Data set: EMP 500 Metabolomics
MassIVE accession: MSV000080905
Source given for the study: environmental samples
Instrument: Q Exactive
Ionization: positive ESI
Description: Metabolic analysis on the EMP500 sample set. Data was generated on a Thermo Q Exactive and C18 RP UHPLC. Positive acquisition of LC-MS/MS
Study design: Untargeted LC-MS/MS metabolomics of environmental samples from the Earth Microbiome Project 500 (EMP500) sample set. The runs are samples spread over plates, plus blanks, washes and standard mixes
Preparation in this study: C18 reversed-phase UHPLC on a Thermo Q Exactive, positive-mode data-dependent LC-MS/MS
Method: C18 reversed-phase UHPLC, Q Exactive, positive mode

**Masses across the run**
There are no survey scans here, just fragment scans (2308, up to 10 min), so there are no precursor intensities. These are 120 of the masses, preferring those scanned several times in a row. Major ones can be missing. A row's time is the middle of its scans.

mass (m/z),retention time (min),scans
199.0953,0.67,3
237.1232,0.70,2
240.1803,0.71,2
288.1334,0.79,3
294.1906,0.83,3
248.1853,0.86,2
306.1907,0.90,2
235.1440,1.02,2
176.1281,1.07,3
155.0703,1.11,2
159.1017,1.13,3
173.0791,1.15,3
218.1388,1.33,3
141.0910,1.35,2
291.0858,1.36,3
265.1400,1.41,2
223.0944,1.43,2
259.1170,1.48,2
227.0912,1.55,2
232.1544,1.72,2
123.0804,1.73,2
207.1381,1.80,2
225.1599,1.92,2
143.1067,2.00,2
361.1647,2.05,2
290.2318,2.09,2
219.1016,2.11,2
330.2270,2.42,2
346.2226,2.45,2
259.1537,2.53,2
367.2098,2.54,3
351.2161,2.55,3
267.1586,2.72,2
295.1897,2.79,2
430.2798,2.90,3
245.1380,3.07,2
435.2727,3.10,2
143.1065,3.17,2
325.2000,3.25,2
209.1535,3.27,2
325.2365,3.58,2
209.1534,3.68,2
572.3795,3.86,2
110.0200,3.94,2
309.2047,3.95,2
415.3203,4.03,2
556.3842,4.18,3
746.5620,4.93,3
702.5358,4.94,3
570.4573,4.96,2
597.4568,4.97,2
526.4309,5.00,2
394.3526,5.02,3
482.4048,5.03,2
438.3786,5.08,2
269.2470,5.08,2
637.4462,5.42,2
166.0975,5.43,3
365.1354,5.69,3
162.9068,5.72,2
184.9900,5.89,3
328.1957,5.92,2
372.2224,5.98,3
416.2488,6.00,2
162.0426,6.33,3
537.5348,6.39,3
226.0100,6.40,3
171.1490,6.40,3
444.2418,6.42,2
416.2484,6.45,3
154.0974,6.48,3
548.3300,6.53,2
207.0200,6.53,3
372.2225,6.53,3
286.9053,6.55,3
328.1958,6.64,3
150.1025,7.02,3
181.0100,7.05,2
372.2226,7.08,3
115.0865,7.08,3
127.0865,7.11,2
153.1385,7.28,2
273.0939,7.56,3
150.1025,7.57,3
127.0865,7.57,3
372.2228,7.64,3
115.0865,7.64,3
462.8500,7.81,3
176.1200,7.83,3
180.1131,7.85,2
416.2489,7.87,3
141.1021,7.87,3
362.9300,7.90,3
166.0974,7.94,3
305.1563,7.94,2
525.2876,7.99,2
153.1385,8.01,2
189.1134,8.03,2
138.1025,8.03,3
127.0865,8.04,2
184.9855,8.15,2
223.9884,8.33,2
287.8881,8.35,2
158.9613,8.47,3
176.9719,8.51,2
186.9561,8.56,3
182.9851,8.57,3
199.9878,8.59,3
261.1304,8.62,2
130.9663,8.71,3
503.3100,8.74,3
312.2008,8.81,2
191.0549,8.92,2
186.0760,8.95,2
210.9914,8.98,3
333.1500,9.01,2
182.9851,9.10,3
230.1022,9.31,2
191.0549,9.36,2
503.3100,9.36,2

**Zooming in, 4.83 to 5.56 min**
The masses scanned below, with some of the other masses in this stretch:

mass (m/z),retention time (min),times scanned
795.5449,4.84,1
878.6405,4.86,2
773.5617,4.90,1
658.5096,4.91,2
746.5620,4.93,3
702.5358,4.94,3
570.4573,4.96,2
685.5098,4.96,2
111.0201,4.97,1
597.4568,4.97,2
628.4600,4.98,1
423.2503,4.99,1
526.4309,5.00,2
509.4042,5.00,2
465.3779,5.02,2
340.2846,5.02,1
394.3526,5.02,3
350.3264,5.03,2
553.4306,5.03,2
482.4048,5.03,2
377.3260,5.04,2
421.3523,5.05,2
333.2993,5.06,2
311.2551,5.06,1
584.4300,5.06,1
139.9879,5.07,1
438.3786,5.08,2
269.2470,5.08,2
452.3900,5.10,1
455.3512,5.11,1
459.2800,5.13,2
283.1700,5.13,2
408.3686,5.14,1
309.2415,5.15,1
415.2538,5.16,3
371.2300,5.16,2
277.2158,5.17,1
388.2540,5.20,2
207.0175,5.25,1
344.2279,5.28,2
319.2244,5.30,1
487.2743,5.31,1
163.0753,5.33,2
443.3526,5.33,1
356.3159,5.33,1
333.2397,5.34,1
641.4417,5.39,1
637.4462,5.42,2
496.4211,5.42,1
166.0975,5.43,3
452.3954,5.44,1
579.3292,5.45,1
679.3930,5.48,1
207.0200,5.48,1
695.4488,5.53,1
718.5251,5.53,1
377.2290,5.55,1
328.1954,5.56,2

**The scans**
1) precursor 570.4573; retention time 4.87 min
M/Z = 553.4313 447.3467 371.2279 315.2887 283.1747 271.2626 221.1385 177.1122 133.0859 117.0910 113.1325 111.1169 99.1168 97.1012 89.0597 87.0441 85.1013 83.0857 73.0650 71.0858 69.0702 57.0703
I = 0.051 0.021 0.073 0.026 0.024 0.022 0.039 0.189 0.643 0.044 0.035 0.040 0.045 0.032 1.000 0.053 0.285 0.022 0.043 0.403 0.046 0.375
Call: Tentatively CCCCCCCCCCCCCOCCOCCOCCOCCOCCOCCOCCOCCO or a related isomer (C29H60O9, [M+NH4]+). (p = 0.52). Likely class: Organooxygen compounds.
Possible structures for C29H60O9 [M+NH4]+ (probability):
- CCCCCCCCCCCCCOCCOCCOCCOCCOCCOCCOCCOCCO (0.41)
- CC(C)CCCCCCCCCCOCCOCCOCCOCCOCCOCCOCCOCCO (0.10)
- other (0.49)
Assigned peaks:
- m/z 57.0703 C4H9+
- m/z 69.0702 C5H9+
- m/z 71.0858 C5H11+
- m/z 73.0650 C4H9O+
- m/z 85.1013 C6H13+
- m/z 87.0441 C4H7O2+
- m/z 89.0597 C4H9O2+
- m/z 99.1168 C7H15+
- m/z 111.1169 C8H15+
- m/z 117.0910 C6H13O2+
- m/z 133.0859 C6H13O3+
- m/z 177.1122 C8H17O4+
- m/z 371.2279 C16H35O9+
- m/z 553.4313 C29H61O9+ (loss of NH3)

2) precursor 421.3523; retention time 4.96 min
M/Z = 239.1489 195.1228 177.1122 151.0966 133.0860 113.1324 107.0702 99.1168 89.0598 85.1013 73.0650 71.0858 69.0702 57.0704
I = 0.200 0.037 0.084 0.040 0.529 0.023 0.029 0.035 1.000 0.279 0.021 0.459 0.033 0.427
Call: Likely formula C23H48O6 ([M+H]+, ion C23H49O6+). (p = 0.98). Likely class: Organooxygen compounds.
Possible structures for C23H48O6 [M+H]+ (probability):
- 2-[2-[2-[2-(2-tridecoxyethoxy)ethoxy]ethoxy]ethoxy]ethanol, CCCCCCCCCCCCCOCCOCCOCCOCCOCCO (0.48)
- other (0.52)
Assigned peaks:
- m/z 57.0704 C4H9+
- m/z 71.0858 C5H11+
- m/z 85.1013 C6H13+
- m/z 239.1489 C10H23O6+

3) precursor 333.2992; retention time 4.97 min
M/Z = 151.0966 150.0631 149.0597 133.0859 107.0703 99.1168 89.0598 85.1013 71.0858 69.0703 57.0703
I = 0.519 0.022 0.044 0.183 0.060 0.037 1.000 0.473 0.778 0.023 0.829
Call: Tentatively 2-[2-(2-tridecoxyethoxy)ethoxy]ethanol, CCCCCCCCCCCCCOCCOCCOCCO or a related isomer (C19H40O4, [M+H]+). (p = 0.65). Likely class: Organooxygen compounds.
Assigned peaks:
- m/z 57.0703 C4H9+
- m/z 71.0858 C5H11+
- m/z 85.1013 C6H13+
- m/z 107.0703 C4H11O3+
- m/z 151.0966 C6H15O4+

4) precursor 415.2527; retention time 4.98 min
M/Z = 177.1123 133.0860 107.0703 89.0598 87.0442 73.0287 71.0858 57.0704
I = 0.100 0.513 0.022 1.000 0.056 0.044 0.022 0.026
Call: Level 3: C18H38O10 | [M+H]+ | Nonaethylene glycol or isomer | OCCOCCOCCOCCOCCOCCOCCOCCOCCO.
Assigned peaks:
- m/z 87.0442 C4H7O2+
- m/z 89.0598 C4H9O2+
- m/z 107.0703 C4H11O3+
- m/z 133.0860 C6H13O3+
- m/z 177.1123 C8H17O4+

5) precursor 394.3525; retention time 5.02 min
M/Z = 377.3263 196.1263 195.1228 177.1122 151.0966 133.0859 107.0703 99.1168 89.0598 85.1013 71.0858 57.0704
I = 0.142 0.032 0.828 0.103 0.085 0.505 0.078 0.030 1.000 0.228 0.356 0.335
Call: Likely formula C21H44O5 ([M+NH4]+, ion C21H48NO5+). (p = 0.99). Likely class: Organooxygen compounds.
Assigned peaks:
- m/z 57.0704 C4H9+
- m/z 71.0858 C5H11+
- m/z 85.1013 C6H13+
- m/z 107.0703 C4H11O3+
- m/z 151.0966 C6H15O4+
- m/z 195.1228 C8H19O5+
- m/z 377.3263 C21H45O5+ (loss of NH3)

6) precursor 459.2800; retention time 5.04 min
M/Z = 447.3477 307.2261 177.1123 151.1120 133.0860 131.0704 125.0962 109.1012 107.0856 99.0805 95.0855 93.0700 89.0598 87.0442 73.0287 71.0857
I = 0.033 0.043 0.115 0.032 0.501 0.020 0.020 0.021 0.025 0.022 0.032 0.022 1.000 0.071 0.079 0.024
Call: Tentatively decaethylene glycol, OCCOCCOCCOCCOCCOCCOCCOCCOCCOCCO (C20H42O11, [M+H]+). (p = 0.66). Likely class: Organooxygen compounds.
Possible structures for C20H42O11 [M+H]+ (probability):
- decaethylene glycol, OCCOCCOCCOCCOCCOCCOCCOCCOCCOCCO (0.66)
- other (0.34)
Assigned peaks:
- m/z 73.0287 C3H5O2+
- m/z 87.0442 C4H7O2+
- m/z 89.0598 C4H9O2+
- m/z 133.0860 C6H13O3+
- m/z 177.1123 C8H17O4+
- m/z 307.2261 C19H31O3+

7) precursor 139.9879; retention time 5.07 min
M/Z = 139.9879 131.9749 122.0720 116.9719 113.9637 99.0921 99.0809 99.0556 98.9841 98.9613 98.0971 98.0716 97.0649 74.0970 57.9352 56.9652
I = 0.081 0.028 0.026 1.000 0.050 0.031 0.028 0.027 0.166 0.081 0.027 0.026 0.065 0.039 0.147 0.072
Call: Reads as nickel adduct ion (NiC4H6N2+). (p = 0.60)

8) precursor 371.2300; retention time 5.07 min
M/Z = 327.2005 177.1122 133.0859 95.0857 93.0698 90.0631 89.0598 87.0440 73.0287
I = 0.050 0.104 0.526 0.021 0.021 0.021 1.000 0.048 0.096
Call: Likely Octaethylene glycol, OCCOCCOCCOCCOCCOCCOCCOCCO or a close isomer (C16H34O9, [M+H]+). (p = 0.77).
Possible structures for C16H34O9 [M+H]+ (probability):
- Octaethylene glycol, OCCOCCOCCOCCOCCOCCOCCOCCO (0.46)
- other (0.54)
Assigned peaks:
- m/z 73.0287 C3H5O2+
- m/z 87.0440 C4H7O2+
- m/z 89.0598 C4H9O2+
- m/z 133.0859 C6H13O3+
- m/z 177.1122 C8H17O4+
- m/z 327.2005 C14H31O8+ (loss of C2H4O)

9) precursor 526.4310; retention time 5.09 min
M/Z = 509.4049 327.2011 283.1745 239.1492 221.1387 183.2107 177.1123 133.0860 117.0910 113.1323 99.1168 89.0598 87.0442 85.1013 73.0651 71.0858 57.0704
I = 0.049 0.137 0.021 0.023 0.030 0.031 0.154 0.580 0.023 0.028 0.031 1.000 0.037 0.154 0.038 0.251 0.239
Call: Tentatively CCCCCCCCCCCCCOCCOCCOCCOCCOCCOCCOCCO or a related isomer (C27H56O8, [M+NH4]+). (p = 0.69). Likely class: Organooxygen compounds.
Assigned peaks:
- m/z 57.0704 C4H9+
- m/z 71.0858 C5H11+
- m/z 85.1013 C6H13+
- m/z 327.2011 C14H31O8+
- m/z 509.4049 C27H57O8+ (loss of NH3)

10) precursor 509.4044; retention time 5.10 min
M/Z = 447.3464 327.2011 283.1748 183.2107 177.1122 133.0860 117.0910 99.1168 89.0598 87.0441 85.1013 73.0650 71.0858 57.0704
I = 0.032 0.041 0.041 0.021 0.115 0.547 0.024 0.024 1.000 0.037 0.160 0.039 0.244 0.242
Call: Appears at about the same time as scan 9, and together they fit one molecule, C27H56O8, as [M+NH4]+ there and [M+H]+ here. That would make the ion C27H57O8+.
Assigned peaks:
- m/z 57.0704 C4H9+
- m/z 71.0858 C5H11+
- m/z 85.1013 C6H13+
- m/z 283.1748 C12H27O7+
- m/z 327.2011 C14H31O8+

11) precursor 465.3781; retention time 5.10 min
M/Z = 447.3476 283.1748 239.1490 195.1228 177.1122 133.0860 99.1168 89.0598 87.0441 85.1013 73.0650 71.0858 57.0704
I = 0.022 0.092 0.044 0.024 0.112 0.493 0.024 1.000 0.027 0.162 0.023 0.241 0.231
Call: Likely formula C25H52O7 ([M+H]+, ion C25H53O7+). (p = 0.97). Likely class: Organooxygen compounds.
Assigned peaks:
- m/z 57.0704 C4H9+
- m/z 71.0858 C5H11+
- m/z 85.1013 C6H13+
- m/z 239.1490 C10H23O6+
- m/z 283.1748 C12H27O7+

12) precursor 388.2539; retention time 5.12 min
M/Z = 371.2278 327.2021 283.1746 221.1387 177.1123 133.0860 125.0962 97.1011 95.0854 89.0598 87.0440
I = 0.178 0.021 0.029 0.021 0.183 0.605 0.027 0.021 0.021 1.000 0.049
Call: [M+NH4]+ of C16H34O9: Octaethylene glycol, OCCOCCOCCOCCOCCOCCOCCOCCO. (p = 0.90). Likely class: Organooxygen compounds.
Possible structures for C16H34O9 [M+NH4]+ (probability):
- Octaethylene glycol, OCCOCCOCCOCCOCCOCCOCCOCCO (0.90)
- other (0.10)
Assigned peaks:
- m/z 87.0440 C4H7O2+
- m/z 89.0598 C4H9O2+ from *CCOCCO
- m/z 133.0860 C6H13O3+ from *CCOCCOCCO
- m/z 177.1123 C8H17O4+ from *CCOCCOCCOCCO
- m/z 371.2278 C16H35O9+ (loss of NH3)

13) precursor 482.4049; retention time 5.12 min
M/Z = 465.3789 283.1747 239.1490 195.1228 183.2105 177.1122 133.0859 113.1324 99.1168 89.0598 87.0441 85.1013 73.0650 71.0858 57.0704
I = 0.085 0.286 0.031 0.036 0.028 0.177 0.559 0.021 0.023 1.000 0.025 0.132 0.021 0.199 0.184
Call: Appears at about the same time as scan 11, and the two masses fit one molecule, C25H52O7, as [M+H]+ there and [M+NH4]+ here. The ion is then C25H56NO7+.
Possible structures for C25H52O7 [M+NH4]+ (probability):
- CCCCCCCCCCCCCOCCOCCOCCOCCOCCOCCO (0.28)
- CCCCCCCCCCCC(C)OCCOCCOCCOCCOCCOCCO (in silico) (0.06)
- other (0.66)
Assigned peaks:
- m/z 57.0704 C4H9+
- m/z 71.0858 C5H11+
- m/z 85.1013 C6H13+
- m/z 283.1747 C12H27O7+
- m/z 465.3789 C25H53O7+ (loss of NH3)

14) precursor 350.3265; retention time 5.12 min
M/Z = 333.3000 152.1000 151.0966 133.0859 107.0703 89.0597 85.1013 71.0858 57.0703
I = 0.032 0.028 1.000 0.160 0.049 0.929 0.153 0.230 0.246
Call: Appears at about the same time as scan 3, and the two masses fit one molecule, C19H40O4, as [M+H]+ there and [M+NH4]+ here. Tentatively 2-[2-(2-tridecoxyethoxy)ethoxy]ethanol, CCCCCCCCCCCCCOCCOCCOCCO or a related isomer (C19H40O4, [M+NH4]+). (p = 0.59).
Assigned peaks:
- m/z 57.0703 C4H9+
- m/z 71.0858 C5H11+
- m/z 85.1013 C6H13+
- m/z 107.0703 C4H11O3+
- m/z 151.0966 C6H15O4+

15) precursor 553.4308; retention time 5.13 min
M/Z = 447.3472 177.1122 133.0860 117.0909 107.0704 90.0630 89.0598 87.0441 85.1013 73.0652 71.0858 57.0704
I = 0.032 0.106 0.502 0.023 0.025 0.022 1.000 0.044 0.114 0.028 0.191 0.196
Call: This mass peaks at the same time as that of scan 1, and the two masses fit one molecule, C29H60O9, as [M+NH4]+ there and [M+H]+ here. That would make the ion C29H61O9+.
Possible structures for C29H60O9 [M+H]+ (probability):
- CCCCCCCCCCCCCOCCOCCOCCOCCOCCOCCOCCOCCO (0.27)
- CCCCCCC(C)CCCCCOCCOCCOCCOCCOCCOCCOCCOCCO (in silico) (0.03)
- other (0.70)
Assigned peaks:
- m/z 57.0704 C4H9+
- m/z 71.0858 C5H11+
- m/z 85.1013 C6H13+
- m/z 87.0441 C4H7O2+
- m/z 89.0598 C4H9O2+
- m/z 133.0860 C6H13O3+
- m/z 177.1122 C8H17O4+

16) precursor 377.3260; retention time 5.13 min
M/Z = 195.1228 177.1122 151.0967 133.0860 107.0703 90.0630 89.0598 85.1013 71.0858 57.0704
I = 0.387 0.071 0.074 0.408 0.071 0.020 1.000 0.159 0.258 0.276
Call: Appears at about the same time as scan 5, and the two masses fit one molecule, C21H44O5, as [M+NH4]+ there and [M+H]+ here. Tentatively 2-[2-[2-(2-tridecoxyethoxy)ethoxy]ethoxy]ethanol, CCCCCCCCCCCCCOCCOCCOCCOCCO or a related isomer (C21H44O5, [M+H]+). (p = 0.58). Likely class: Organooxygen compounds.
Assigned peaks:
- m/z 57.0704 C4H9+
- m/z 71.0858 C5H11+
- m/z 85.1013 C6H13+
- m/z 107.0703 C4H11O3+
- m/z 151.0967 C6H15O4+
- m/z 195.1228 C8H19O5+

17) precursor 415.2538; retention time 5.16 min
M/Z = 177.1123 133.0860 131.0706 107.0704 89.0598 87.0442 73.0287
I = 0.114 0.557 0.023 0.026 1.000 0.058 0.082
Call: C18H38O10, [M+H]+: Nonaethylene glycol or an isomer (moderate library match). OCCOCCOCCOCCOCCOCCOCCOCCOCCO.
Assigned peaks:
- m/z 87.0442 C4H7O2+
- m/z 89.0598 C4H9O2+
- m/z 107.0704 C4H11O3+
- m/z 131.0706 C6H11O3+
- m/z 133.0860 C6H13O3+
- m/z 177.1123 C8H17O4+

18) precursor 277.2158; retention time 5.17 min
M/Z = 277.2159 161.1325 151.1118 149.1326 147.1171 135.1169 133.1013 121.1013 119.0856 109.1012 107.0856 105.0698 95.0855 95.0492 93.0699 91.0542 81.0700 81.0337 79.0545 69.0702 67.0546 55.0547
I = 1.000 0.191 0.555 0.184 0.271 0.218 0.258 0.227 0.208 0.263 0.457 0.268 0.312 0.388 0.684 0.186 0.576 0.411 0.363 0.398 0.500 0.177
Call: Composition C18H29O2+; not identified further. May be an in-source fragment. (p = 1.00).
Assigned peaks:
- m/z 55.0547 C4H7+
- m/z 67.0546 C5H7+
- m/z 69.0702 C5H9+
- m/z 79.0545 C6H7+
- m/z 81.0337 C5H5O+
- m/z 81.0700 C6H9+
- m/z 91.0542 C7H7+
- m/z 93.0699 C7H9+
- m/z 95.0492 C6H7O+
- m/z 95.0855 C7H11+
- m/z 105.0698 C8H9+
- m/z 107.0856 C8H11+
- m/z 109.1012 C8H13+
- m/z 119.0856 C9H11+
- m/z 121.1013 C9H13+
- m/z 133.1013 C10H13+
- m/z 135.1169 C10H15+
- m/z 147.1171 C11H15+
- m/z 149.1326 C11H17+
- m/z 151.1118 C10H15O+
- m/z 161.1325 C12H17+
- m/z 277.2159 precursor

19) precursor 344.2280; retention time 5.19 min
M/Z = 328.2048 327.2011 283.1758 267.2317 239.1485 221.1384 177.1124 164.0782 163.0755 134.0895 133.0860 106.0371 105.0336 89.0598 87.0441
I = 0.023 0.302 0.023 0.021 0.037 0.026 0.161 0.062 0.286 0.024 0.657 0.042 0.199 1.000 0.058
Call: Tentatively heptaethylene glycol, OCCOCCOCCOCCOCCOCCOCCO (C14H30O8, [M+NH4]+). (p = 0.61). Likely class: Organooxygen compounds.
Possible structures for C14H30O8 [M+NH4]+ (probability):
- heptaethylene glycol, OCCOCCOCCOCCOCCOCCOCCO (0.61)
- other (0.39)
Assigned peaks:
- m/z 87.0441 C4H7O2+
- m/z 89.0598 C4H9O2+
- m/z 105.0336 C7H5O+
- m/z 133.0860 C6H13O3+
- m/z 163.0755 C10H11O2+
- m/z 177.1124 C8H17O4+
- m/z 327.2011 C14H31O8+ (loss of NH3)

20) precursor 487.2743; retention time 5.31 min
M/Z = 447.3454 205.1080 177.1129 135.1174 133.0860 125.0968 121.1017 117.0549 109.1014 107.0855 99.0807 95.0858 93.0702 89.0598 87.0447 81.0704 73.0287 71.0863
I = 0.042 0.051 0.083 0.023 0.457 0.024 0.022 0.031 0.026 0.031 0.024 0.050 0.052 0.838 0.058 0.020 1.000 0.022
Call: Ion formula probably C21H43O12+. (p = 0.54).
Possible structures for C21H42O12 [M+H]+ (probability):
- O=COCCOCCOCCOCCOCCOCCOCCOCCOCCOCCO (in silico) (0.14)
- other (0.86)
Assigned peaks:
- m/z 73.0287 C3H5O2+
- m/z 87.0447 C4H7O2+
- m/z 89.0598 C4H9O2+
- m/z 93.0702 C7H9+
- m/z 95.0858 C7H11+
- m/z 133.0860 C6H13O3+
- m/z 177.1129 C8H17O4+
- m/z 205.1080 C9H17O5+

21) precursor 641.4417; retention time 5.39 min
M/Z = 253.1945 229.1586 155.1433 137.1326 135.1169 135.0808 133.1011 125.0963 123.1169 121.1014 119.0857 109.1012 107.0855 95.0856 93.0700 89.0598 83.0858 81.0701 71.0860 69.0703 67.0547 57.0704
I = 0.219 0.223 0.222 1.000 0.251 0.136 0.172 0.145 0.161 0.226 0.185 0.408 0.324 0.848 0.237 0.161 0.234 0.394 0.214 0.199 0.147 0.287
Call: Candidate ion formulas, none certain: C39H61O7+ 0.76. Top candidate: [M+H]+ of C39H60O7. If C39H61O7+: assigned ions: 253.1945 C19H25+, 229.1586 C16H21O+, 155.1433 C10H19O+, 137.1326 C10H17+, 135.1169 C10H15+, 135.0808 C9H11O+, 133.1011 C10H13+, 125.0963 C8H13O+, 123.1169 C9H15+, 121.1014 C9H13+, 119.0857 C9H11+, 109.1012 C8H13+, 107.0855 C8H11+, 95.0856 C7H11+, 93.0700 C7H9+, 83.0858 C6H11+, 81.0701 C6H9+, 71.0860 C5H11+, 69.0703 C5H9+, 67.0547 C5H7+, 57.0704 C4H9+. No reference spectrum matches.

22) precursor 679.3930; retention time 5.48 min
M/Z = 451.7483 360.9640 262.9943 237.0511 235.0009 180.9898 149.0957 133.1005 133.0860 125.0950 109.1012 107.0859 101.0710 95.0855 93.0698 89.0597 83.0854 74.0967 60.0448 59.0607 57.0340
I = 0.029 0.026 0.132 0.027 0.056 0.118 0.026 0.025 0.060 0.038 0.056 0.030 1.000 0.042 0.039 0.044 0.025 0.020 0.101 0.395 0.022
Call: Small ions: 133.0860 C6H13O3+, 109.1012 C8H13+, 101.0710 C4H9N2O+, 60.0448 C2H6NO+, 59.0607 C2H7N2+. No confident formula. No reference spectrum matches.

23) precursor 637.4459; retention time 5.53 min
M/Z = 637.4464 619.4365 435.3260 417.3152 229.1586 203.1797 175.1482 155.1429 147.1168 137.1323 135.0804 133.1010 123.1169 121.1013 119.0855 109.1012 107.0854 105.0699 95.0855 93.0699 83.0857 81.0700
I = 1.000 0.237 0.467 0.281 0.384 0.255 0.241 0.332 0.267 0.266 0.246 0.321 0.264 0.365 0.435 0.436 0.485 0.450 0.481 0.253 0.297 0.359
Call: Ion formula probably C40H61O6+. (p = 0.56).
Assigned peaks:
- m/z 81.0700 C6H9+
- m/z 83.0857 C6H11+
- m/z 93.0699 C7H9+
- m/z 95.0855 C7H11+
- m/z 105.0699 C8H9+
- m/z 107.0854 C8H11+
- m/z 109.1012 C8H13+
- m/z 119.0855 C9H11+
- m/z 121.1013 C9H13+
- m/z 123.1169 C9H15+
- m/z 133.1010 C10H13+
- m/z 135.0804 C9H11O+
- m/z 137.1323 C10H17+
- m/z 147.1168 C11H15+
- m/z 155.1429 C10H19O+
- m/z 175.1482 C13H19+
- m/z 203.1797 C15H23+
- m/z 229.1586 C16H21O+
- m/z 417.3152 C30H41O+
- m/z 435.3260 C30H43O2+
- m/z 619.4365 C40H59O5+ (loss of H2O)
- m/z 637.4464 precursor

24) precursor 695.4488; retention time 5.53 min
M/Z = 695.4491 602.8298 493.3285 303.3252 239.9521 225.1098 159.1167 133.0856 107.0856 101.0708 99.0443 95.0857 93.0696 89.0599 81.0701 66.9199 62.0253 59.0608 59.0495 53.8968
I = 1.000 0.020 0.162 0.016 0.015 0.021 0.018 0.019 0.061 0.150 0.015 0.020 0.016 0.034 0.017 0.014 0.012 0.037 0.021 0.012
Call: Ion formula probably C40H64NaO8+. (p = 0.70).
Assigned peaks:
- m/z 59.0495 C3H7O+
- m/z 81.0701 C6H9+
- m/z 93.0696 C7H9+
- m/z 95.0857 C7H11+
- m/z 99.0443 C5H7O2+
- m/z 107.0856 C8H11+
- m/z 159.1167 C12H15+
- m/z 225.1098 C10H18NaO4+
- m/z 493.3285 C30H46NaO4+
- m/z 695.4491 precursor

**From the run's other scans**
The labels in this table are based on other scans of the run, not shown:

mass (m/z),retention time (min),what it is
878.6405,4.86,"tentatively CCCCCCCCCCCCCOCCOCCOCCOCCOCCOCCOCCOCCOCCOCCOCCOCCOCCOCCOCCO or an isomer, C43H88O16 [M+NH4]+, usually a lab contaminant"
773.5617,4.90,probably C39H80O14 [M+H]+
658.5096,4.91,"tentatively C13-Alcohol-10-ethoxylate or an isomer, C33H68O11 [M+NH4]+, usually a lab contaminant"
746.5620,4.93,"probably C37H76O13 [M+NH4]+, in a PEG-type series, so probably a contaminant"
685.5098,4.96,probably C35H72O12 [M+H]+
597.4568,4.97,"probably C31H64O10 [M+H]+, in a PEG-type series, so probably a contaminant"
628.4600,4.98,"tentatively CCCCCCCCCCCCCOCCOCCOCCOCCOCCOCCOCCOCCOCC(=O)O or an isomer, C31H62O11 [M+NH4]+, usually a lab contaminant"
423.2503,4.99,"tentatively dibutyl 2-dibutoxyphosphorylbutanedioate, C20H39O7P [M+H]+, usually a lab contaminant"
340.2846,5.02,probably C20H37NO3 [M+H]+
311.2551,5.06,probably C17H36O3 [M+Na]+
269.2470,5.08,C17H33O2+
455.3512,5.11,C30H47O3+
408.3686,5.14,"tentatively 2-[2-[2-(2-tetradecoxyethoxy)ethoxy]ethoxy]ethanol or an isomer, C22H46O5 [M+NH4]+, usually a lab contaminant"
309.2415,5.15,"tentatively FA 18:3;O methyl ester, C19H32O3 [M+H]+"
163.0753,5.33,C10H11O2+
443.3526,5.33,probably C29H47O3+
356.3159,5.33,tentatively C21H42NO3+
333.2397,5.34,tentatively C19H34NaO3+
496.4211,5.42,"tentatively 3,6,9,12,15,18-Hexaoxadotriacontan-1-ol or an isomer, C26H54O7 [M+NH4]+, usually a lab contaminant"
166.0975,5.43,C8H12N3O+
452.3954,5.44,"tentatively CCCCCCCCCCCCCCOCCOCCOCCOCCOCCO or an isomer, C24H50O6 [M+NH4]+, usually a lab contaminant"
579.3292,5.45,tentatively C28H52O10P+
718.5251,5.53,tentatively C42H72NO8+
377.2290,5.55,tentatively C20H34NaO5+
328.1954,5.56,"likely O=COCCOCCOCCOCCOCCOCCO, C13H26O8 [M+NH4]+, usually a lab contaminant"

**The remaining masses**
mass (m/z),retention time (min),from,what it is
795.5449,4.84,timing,probably [M+Na]+ of the molecule that gives 773.5617 (C39H80O14)
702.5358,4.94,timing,probably [M+NH4]+ of the molecule that gives 685.5098 (C35H72O12)
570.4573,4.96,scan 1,"tentatively CCCCCCCCCCCCCOCCOCCOCCOCCOCCOCCOCCOCCO or an isomer, C29H60O9 [M+NH4]+, usually a lab contaminant"
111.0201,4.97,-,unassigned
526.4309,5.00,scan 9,"tentatively CCCCCCCCCCCCCOCCOCCOCCOCCOCCOCCOCCO or an isomer, C27H56O8 [M+NH4]+, usually a lab contaminant"
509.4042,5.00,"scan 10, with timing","probably [M+H]+ of the molecule that gives 526.4309 (tentatively CCCCCCCCCCCCCOCCOCCOCCOCCOCCOCCOCCO or an isomer), usually a lab contaminant"
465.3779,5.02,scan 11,"probably C25H52O7 [M+H]+, in a PEG-type series, so probably a contaminant"
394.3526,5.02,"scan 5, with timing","probably [M+NH4]+ of the molecule that gives 377.3260 (C21H44O5), usually a lab contaminant"
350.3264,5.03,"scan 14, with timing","probably [M+NH4]+ of the molecule that gives 333.2993 (tentatively 2-[2-(2-tridecoxyethoxy)ethoxy]ethanol or an isomer), usually a lab contaminant"
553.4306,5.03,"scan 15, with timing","probably [M+H]+ of the molecule that gives 570.4573 (tentatively CCCCCCCCCCCCCOCCOCCOCCOCCOCCOCCOCCOCCO or an isomer), usually a lab contaminant"
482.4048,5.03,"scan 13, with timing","probably [M+NH4]+ of the molecule that gives 465.3779 (C25H52O7), in a PEG-type series, so probably a contaminant"
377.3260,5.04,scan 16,"tentatively 2-[2-[2-(2-tridecoxyethoxy)ethoxy]ethoxy]ethanol or an isomer, C21H44O5 [M+H]+, usually a lab contaminant"
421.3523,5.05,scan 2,"probably C23H48O6 [M+H]+, in a PEG-type series, so probably a contaminant"
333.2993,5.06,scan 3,"tentatively 2-[2-(2-tridecoxyethoxy)ethoxy]ethanol or an isomer, C19H40O4 [M+H]+, usually a lab contaminant"
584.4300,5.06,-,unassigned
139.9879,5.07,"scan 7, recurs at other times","probably a nickel adduct ion (perhaps background, or a peak's tail)"
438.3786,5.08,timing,"probably [M+NH4]+ of the molecule that gives 421.3523 (C23H48O6), in a PEG-type series, so probably a contaminant"
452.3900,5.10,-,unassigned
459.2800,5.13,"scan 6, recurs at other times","tentatively decaethylene glycol, C20H42O11 [M+H]+, usually a lab contaminant (perhaps background, or a peak's tail)"
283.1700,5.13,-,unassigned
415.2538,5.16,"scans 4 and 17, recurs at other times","tentatively Nonaethylene glycol or an isomer, C18H38O10 [M+H]+, usually a lab contaminant (perhaps background, or a peak's tail)"
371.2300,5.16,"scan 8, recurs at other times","likely Octaethylene glycol or an isomer, C16H34O9 [M+H]+, usually a lab contaminant (perhaps background, or a peak's tail)"
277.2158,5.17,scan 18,C18H29O2+
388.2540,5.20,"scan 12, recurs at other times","Octaethylene glycol, C16H34O9 [M+NH4]+, usually a lab contaminant (perhaps background, or a peak's tail)"
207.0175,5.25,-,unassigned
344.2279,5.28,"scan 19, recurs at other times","tentatively heptaethylene glycol, C14H30O8 [M+NH4]+, usually a lab contaminant (perhaps background, or a peak's tail)"
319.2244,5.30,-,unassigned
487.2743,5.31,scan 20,tentatively C21H43O12+
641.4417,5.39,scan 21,unassigned
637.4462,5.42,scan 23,tentatively C40H61O6+
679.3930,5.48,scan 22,unassigned
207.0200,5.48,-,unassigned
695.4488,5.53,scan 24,tentatively C40H64NaO8+

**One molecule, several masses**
- At 4.90 min, 2 masses probably come from one molecule, C39H80O14: 773.5617 [M+H]+ and 795.5449 [M+Na]+.
- At 4.96 min, 2 masses probably come from one molecule, tentatively CCCCCCCCCCCCCOCCOCCOCCOCCOCCOCCOCCOCCO or an isomer (C29H60O9), usually a lab contaminant: 570.4573 [M+NH4]+ and 553.4306 [M+H]+.
- At 4.96 min, 2 masses probably come from one molecule, C35H72O12: 685.5098 [M+H]+ and 702.5358 [M+NH4]+.
- At 5.00 min, 2 masses probably come from one molecule, tentatively CCCCCCCCCCCCCOCCOCCOCCOCCOCCOCCOCCO or an isomer (C27H56O8), usually a lab contaminant: 526.4309 [M+NH4]+ and 509.4042 [M+H]+.
- At 5.02 min, 2 masses probably come from one molecule, C25H52O7, in a PEG-type series, so probably a contaminant: 465.3779 [M+H]+ and 482.4048 [M+NH4]+.
- At 5.04 min, 2 masses probably come from one molecule, tentatively 2-[2-[2-(2-tridecoxyethoxy)ethoxy]ethoxy]ethanol or an isomer (C21H44O5), usually a lab contaminant: 377.3260 [M+H]+ and 394.3526 [M+NH4]+.
- At 5.05 min, 2 masses probably come from one molecule, C23H48O6, in a PEG-type series, so probably a contaminant: 421.3523 [M+H]+ and 438.3786 [M+NH4]+.
- At 5.06 min, 2 masses probably come from one molecule, tentatively 2-[2-(2-tridecoxyethoxy)ethoxy]ethanol or an isomer (C19H40O4), usually a lab contaminant: 333.2993 [M+H]+ and 350.3264 [M+NH4]+.